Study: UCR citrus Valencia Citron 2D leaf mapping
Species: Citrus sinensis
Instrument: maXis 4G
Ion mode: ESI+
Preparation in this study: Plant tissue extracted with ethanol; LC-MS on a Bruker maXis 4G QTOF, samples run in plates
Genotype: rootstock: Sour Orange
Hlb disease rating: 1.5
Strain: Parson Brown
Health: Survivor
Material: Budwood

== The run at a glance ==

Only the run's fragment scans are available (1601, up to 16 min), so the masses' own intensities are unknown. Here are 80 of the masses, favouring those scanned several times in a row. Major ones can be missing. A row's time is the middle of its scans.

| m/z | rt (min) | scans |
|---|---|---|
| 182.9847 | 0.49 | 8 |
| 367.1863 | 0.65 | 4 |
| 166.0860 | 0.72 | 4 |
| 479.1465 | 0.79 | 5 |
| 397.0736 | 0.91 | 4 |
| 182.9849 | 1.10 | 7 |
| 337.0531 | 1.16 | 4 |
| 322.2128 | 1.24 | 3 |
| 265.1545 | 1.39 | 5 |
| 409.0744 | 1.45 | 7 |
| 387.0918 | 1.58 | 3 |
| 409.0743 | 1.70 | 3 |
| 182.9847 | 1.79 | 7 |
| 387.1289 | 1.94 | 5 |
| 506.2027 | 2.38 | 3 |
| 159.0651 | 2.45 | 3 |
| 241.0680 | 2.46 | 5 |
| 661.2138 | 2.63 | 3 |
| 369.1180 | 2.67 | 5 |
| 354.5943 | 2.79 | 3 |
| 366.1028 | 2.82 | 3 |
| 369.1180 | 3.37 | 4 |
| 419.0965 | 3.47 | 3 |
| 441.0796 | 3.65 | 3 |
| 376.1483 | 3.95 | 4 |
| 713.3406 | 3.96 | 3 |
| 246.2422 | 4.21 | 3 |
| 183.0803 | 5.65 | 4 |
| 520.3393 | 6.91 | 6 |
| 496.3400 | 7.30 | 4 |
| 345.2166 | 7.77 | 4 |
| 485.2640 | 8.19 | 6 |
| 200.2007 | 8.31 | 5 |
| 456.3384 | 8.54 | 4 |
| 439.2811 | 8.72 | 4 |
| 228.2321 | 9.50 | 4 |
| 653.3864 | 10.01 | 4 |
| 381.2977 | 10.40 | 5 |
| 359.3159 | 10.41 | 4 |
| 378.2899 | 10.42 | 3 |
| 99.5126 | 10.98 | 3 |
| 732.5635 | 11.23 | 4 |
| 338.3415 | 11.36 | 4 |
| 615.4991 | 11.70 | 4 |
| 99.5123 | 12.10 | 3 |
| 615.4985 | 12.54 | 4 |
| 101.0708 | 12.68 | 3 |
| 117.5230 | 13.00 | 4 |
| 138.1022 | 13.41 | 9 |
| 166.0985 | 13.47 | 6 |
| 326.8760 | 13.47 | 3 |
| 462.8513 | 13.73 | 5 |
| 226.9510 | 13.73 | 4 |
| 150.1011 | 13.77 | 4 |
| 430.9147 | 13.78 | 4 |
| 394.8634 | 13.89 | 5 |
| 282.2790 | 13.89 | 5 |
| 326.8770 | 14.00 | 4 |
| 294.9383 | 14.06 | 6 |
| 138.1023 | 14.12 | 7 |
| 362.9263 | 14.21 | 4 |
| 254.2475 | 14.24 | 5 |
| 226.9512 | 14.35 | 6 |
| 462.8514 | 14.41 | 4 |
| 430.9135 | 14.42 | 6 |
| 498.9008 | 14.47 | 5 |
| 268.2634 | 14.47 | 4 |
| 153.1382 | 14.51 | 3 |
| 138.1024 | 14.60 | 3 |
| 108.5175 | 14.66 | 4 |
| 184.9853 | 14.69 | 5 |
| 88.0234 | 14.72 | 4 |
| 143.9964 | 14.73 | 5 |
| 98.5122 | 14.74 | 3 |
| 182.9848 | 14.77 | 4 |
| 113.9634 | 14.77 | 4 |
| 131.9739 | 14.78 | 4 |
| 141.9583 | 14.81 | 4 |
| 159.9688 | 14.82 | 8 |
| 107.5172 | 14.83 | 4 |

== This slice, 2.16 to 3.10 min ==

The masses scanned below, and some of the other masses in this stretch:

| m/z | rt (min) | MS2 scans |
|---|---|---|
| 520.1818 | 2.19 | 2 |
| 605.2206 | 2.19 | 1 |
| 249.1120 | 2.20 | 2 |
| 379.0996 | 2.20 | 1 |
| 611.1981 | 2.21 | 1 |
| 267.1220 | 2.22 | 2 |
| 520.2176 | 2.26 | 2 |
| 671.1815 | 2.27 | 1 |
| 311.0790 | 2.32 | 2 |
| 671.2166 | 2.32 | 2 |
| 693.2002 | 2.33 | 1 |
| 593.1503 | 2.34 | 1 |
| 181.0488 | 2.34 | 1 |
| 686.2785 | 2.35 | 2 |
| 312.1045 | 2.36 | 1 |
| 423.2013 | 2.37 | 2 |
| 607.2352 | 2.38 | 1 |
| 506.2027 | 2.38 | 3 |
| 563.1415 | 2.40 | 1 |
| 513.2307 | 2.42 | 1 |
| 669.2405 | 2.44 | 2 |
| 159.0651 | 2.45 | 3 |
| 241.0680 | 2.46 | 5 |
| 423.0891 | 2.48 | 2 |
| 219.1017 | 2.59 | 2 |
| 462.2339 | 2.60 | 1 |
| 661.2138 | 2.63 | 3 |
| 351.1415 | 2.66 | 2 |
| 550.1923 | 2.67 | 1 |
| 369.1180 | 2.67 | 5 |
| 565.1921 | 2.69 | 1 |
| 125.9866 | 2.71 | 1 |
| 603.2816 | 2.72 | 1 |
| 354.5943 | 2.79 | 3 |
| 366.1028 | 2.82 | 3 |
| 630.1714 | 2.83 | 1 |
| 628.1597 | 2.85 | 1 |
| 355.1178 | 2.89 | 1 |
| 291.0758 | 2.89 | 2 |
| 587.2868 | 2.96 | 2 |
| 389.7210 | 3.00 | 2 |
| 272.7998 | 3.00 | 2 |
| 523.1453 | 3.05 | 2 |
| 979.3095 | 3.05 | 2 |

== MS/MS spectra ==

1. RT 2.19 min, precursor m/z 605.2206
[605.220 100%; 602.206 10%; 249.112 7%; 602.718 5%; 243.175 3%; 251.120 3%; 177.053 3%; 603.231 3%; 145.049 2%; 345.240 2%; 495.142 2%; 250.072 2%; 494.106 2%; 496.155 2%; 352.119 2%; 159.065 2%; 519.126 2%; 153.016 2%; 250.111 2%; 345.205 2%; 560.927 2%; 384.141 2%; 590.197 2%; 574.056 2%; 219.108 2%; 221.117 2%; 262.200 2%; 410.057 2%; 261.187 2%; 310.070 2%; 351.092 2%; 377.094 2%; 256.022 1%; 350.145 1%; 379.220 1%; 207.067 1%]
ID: Ion formula probably C28H38NaO13+. A better scan would help confirm this.

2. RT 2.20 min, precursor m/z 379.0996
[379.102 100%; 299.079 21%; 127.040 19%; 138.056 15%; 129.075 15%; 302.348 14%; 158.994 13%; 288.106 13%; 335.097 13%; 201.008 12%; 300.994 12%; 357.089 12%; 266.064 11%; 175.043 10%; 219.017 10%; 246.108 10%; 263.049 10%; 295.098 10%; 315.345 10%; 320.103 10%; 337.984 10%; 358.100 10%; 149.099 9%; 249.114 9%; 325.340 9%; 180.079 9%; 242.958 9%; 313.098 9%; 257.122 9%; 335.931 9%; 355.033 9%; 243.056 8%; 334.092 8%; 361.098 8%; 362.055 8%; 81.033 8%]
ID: Ion formula probably C16H20NaO9+. Another ion of the same compound would help confirm this.

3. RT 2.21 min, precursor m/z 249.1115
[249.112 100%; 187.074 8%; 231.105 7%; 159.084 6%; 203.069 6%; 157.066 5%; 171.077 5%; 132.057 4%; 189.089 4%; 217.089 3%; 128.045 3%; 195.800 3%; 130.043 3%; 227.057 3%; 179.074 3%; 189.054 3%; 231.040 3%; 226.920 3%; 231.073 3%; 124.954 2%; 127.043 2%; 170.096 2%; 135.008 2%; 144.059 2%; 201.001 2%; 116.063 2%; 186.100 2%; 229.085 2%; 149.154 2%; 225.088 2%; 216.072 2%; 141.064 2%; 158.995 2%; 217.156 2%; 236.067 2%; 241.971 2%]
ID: Ion formula probably C14H17O4+.

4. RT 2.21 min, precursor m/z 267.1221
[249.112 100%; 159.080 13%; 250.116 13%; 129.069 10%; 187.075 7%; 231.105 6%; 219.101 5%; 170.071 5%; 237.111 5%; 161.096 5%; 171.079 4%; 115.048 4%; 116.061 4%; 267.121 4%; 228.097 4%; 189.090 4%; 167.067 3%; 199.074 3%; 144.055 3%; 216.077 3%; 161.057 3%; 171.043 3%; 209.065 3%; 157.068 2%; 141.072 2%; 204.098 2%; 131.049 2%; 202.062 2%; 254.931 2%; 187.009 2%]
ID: Likely formula C14H18O5 ([M+H]+, ion C14H19O5+). A better scan would help confirm this. Confidence 0.89.
Assigned peaks:
  129.069 = C10H9+ (loss of C4H10O5)
  159.080 = C11H11O+ (loss of C3H8O4)
  161.096 = C11H13O+ (loss of C3H6O4)
  171.079 = C12H11O+
  187.075 = C12H11O2+
  219.101 = C13H15O3+ (loss of CH4O2)
  237.111 = C13H17O4+ (loss of CH2O)
  249.112 = C14H17O4+ (loss of H2O)
  267.121 = C14H19O5+ (precursor)

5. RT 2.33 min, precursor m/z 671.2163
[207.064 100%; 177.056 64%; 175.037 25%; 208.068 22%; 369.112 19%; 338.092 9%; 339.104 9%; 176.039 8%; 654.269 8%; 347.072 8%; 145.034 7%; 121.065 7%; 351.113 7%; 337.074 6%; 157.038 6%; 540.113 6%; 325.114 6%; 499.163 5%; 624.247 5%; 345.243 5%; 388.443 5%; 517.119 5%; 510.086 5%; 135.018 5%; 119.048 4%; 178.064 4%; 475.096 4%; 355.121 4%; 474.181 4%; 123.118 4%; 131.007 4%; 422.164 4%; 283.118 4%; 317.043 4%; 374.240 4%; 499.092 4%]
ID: Ion formula probably C30H39O17+. Confidence 0.81.
Assigned peaks:
  119.048 = C8H7O+
  121.065 = C8H9O+
  177.056 = C10H9O3+
  207.064 = C11H11O4+
  325.114 = C12H21O10+
  337.074 = C12H17O11+
  345.243 = C22H33O3+
  351.113 = C10H23O13+
  355.121 = C13H23O11+
  369.112 = C24H17O4+
  475.096 = C15H23O17+ (loss of C15H16)
  499.163 = C19H31O15+ (loss of C11H8O2)
  517.119 = C21H25O15+ (loss of C9H14O2)

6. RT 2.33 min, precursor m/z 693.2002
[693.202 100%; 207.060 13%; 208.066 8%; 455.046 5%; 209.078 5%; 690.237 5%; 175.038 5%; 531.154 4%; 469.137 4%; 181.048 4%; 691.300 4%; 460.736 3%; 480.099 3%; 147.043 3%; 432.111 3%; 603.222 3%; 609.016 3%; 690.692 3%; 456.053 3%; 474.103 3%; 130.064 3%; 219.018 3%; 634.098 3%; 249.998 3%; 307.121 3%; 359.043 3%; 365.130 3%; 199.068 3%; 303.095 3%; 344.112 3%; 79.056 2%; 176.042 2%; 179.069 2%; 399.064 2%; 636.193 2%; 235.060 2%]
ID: Ion formula probably C30H38NaO17+.

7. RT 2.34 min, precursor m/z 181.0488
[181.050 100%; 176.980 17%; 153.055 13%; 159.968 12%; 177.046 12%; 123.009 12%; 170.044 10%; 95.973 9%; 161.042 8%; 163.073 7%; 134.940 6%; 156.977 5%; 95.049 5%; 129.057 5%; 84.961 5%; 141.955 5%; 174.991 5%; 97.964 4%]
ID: Mass differences fit HF to 161.042, CO to 153.055, C3H2O3 to 95.049. No confident formula. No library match.

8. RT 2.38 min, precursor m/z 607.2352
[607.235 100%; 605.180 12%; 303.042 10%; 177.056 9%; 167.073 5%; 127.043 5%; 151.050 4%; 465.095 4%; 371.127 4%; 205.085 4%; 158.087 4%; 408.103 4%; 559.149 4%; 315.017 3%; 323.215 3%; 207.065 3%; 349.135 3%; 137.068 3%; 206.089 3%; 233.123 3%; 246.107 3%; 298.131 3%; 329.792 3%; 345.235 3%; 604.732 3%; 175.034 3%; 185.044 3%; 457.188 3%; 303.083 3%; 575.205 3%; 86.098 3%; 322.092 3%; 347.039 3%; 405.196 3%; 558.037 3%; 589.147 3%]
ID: Mass differences fit CH4O to 575.205. Small ions: 86.098 C5H12N+. No confident formula. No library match.

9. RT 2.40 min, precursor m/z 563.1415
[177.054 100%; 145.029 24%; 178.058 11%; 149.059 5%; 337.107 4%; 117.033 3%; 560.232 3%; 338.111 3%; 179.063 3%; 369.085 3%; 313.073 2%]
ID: Ion formula probably C26H27O14+. Confidence 0.82.
Structure candidates for C26H26O14 [M+H]+, most likely first:
  COc1cc(C=CC(=O)OC(C(=O)O)C(O)C(OC(=O)C=Cc2ccc(O)c(OC)c2)C(O)C(=O)O)ccc1O (0.26)
  COc1cc(C=CC(=O)OC(C(=O)O)C(O)C(O)C(OC(=O)C=Cc2ccc(O)c(OC)c2)C(=O)O)ccc1O (in silico) (0.09)
  none of these (0.65)
Assigned peaks:
  145.029 = C9H5O2+
  149.059 = C9H9O2+
  177.054 = C10H9O3+

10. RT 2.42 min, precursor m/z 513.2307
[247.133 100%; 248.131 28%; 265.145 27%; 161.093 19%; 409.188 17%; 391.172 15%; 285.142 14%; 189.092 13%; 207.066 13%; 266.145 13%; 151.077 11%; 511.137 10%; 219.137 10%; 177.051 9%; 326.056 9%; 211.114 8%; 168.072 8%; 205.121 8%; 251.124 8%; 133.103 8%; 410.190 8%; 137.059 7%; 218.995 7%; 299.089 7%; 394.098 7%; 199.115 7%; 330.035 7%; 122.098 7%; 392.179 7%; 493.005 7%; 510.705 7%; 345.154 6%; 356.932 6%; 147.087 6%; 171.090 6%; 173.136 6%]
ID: Ion formula probably C25H37O11+. A better scan would help confirm this. Confidence 0.80.
Assigned peaks:
  137.059 = C8H9O2+
  189.092 = C12H13O2+
  205.121 = C13H17O2+
  207.066 = C11H11O4+
  219.137 = C14H19O2+
  247.133 = C15H19O3+
  265.145 = C15H21O4+
  345.154 = C16H25O8+ (loss of C9H12O3)
  391.172 = C21H27O7+ (loss of C4H10O4)
  409.188 = C21H29O8+ (loss of C4H8O3)

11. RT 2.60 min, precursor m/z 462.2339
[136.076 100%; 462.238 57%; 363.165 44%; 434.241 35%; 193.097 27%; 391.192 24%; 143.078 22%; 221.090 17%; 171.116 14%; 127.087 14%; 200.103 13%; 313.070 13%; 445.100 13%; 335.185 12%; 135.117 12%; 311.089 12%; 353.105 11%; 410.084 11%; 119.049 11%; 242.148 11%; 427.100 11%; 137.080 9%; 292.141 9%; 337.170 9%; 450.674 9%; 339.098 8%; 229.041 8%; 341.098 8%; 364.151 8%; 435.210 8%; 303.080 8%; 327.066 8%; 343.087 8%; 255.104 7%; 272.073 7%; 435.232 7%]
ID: Likely formula C22H31N5O6 ([M+H]+, ion C22H32N5O6+). Confidence 0.93. Class: Carboxylic acids and derivatives. A better scan would help confirm this.
Assigned peaks:
  119.049 = C8H7O+
  127.087 = C6H11N2O+
  135.117 = C10H15+
  136.076 = C8H10NO+
  171.116 = C13H15+
  193.097 = C10H13N2O2+
  200.103 = C8H14N3O3+
  292.141 = C13H18N5O3+ (loss of C9H14O3)
  363.165 = C17H23N4O5+ (loss of C5H9NO)
  364.151 = C17H22N3O6+ (loss of C5H10N2)
  434.241 = C21H32N5O5+ (loss of CO)
  462.238 = C22H32N5O6+ (precursor)

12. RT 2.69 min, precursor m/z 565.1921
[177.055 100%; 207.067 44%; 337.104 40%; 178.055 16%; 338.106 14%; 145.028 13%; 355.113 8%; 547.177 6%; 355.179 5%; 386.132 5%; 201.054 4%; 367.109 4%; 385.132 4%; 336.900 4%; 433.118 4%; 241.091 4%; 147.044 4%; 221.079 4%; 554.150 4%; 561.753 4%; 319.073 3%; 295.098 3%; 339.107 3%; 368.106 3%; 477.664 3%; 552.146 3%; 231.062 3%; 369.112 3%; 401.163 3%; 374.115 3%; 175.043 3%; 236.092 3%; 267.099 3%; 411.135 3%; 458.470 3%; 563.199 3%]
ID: Ion formula probably C27H33O13+. Confidence 0.80.
Assigned peaks:
  145.028 = C9H5O2+
  177.055 = C10H9O3+
  201.054 = C12H9O3+
  337.104 = C20H17O5+
  385.132 = C14H25O12+ (loss of C13H8O)
  547.177 = C27H31O12+ (loss of H2O)

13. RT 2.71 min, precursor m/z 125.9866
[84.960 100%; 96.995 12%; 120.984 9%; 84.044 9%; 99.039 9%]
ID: Probably not a sample metabolite as such: calcium adduct ion, CaC3H4NO2+. A better scan would help confirm this. Confidence 0.85.

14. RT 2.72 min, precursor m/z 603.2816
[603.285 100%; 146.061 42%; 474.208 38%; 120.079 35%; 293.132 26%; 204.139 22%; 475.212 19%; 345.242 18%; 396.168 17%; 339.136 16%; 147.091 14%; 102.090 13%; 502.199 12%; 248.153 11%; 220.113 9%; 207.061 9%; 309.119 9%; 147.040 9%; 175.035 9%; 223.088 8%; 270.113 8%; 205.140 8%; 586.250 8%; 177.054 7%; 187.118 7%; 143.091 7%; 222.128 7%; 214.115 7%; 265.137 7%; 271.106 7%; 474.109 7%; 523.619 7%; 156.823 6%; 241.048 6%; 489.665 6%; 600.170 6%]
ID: Likely formula C33H38N4O7 ([M+H]+, ion C33H39N4O7+). A better scan would help confirm this. Confidence 0.79.
Assigned peaks:
  102.090 = C5H12NO+
  120.079 = C8H10N+
  143.091 = C5H11N4O+
  146.061 = C9H8NO+
  147.040 = C4H7N2O4+
  147.091 = C9H11N2+
  175.035 = C5H7N2O5+
  177.054 = C10H9O3+
  187.118 = C7H15N4O2+
  204.139 = C13H18NO+
  207.061 = C6H11N2O6+
  220.113 = C16H14N+
  222.128 = C16H16N+
  223.088 = C14H11N2O+
  241.048 = C14H9O4+
  265.137 = C10H21N2O6+
  270.113 = C16H16NO3+
  271.106 = C15H15N2O3+
  309.119 = C13H17N4O5+
  345.242 = C22H33O3+
  474.208 = C32H28NO3+
  502.199 = C28H28N3O6+ (loss of C5H11NO)
  586.250 = C33H36N3O7+ (loss of NH3)
  603.285 = C33H39N4O7+ (precursor)

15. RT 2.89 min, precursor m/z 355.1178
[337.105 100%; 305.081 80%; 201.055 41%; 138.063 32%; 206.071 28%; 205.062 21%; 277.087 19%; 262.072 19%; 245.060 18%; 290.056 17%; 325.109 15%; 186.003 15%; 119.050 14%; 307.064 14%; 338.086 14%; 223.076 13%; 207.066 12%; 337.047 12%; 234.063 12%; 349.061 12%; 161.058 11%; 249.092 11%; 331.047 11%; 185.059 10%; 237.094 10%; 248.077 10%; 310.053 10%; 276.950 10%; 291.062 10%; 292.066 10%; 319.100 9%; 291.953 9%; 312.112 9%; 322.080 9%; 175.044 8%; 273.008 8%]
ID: Likely formula C20H18O6 ([M+H]+, ion C20H19O6+). Confidence 0.74.
Assigned peaks:
  119.050 = C8H7O+
  161.058 = C10H9O2+ (loss of C10H10O4)
  185.059 = C12H9O2+ (loss of C8H10O4)
  201.055 = C12H9O3+ (loss of C8H10O3)
  207.066 = C11H11O4+ (loss of C9H8O2)
  223.076 = C15H11O2+ (loss of C5H8O4)
  245.060 = C17H9O2+
  249.092 = C17H13O2+ (loss of C3H6O4)
  277.087 = C18H13O3+ (loss of C2H6O3)
  291.062 = C18H11O4+
  305.081 = C19H13O4+
  325.109 = C19H17O5+ (loss of CH2O)
  337.105 = C20H17O5+ (loss of H2O)

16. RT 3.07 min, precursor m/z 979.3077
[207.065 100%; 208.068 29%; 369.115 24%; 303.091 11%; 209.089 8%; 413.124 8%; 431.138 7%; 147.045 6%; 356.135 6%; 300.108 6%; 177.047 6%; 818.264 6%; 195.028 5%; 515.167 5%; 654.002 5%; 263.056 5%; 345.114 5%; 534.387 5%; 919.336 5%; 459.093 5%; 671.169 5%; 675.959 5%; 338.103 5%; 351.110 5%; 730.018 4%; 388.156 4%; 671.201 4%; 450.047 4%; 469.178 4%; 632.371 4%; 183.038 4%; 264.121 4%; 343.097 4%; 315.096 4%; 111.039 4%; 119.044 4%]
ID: Ion formula probably C45H55O24+. Confidence 0.57.
Assigned peaks:
  195.028 = C9H7O5+
  207.065 = C11H11O4+
  263.056 = C13H11O6+
  303.091 = C9H19O11+
  343.097 = C22H15O4+
  345.114 = C22H17O4+
  413.124 = C22H21O8+
  431.138 = C15H27O14+
  459.093 = C22H19O11+
  671.169 = C25H35O21+

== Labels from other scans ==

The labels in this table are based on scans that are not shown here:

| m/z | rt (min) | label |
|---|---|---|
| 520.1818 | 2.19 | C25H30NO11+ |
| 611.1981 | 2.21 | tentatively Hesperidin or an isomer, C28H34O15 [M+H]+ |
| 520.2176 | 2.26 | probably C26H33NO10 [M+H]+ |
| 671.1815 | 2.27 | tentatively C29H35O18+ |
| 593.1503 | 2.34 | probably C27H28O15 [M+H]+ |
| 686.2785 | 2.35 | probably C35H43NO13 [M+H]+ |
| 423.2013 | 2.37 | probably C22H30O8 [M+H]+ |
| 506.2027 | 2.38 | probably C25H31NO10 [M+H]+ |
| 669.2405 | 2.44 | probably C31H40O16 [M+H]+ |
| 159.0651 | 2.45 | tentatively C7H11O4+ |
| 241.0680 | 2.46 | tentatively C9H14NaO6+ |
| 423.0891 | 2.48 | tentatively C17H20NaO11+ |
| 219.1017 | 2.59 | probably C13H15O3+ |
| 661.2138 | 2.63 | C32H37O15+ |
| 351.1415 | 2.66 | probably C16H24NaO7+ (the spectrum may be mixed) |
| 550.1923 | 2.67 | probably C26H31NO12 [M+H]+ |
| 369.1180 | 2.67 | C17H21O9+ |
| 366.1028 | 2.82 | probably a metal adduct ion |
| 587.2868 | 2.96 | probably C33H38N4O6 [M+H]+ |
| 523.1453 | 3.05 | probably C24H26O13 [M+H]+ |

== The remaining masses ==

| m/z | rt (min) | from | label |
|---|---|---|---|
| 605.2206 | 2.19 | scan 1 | tentatively C28H38NaO13+ |
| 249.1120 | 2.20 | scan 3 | tentatively C14H17O4+ |
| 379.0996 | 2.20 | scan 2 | tentatively C16H20NaO9+ |
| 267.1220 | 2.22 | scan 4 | probably C14H18O5 [M+H]+ |
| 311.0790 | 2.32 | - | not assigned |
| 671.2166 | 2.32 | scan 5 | tentatively C30H39O17+ |
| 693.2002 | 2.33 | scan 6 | tentatively C30H38NaO17+ |
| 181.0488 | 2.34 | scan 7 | not assigned |
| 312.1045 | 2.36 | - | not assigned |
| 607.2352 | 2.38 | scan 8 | not assigned |
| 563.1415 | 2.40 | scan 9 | tentatively C26H27O14+ |
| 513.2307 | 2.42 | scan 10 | tentatively C25H37O11+ |
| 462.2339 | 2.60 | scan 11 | probably C22H31N5O6 [M+H]+ |
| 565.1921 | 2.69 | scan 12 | tentatively C27H33O13+ |
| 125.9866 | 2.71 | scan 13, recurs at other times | probably a calcium adduct ion (perhaps background, or a peak's tail) |
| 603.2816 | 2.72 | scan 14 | probably C33H38N4O7 [M+H]+ |
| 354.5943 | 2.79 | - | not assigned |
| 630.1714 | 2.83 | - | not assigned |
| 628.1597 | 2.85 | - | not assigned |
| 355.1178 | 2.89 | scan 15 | probably C20H18O6 [M+H]+ |
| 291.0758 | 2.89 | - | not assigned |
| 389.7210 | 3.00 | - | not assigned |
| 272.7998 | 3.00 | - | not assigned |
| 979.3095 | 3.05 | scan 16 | tentatively C45H55O24+ |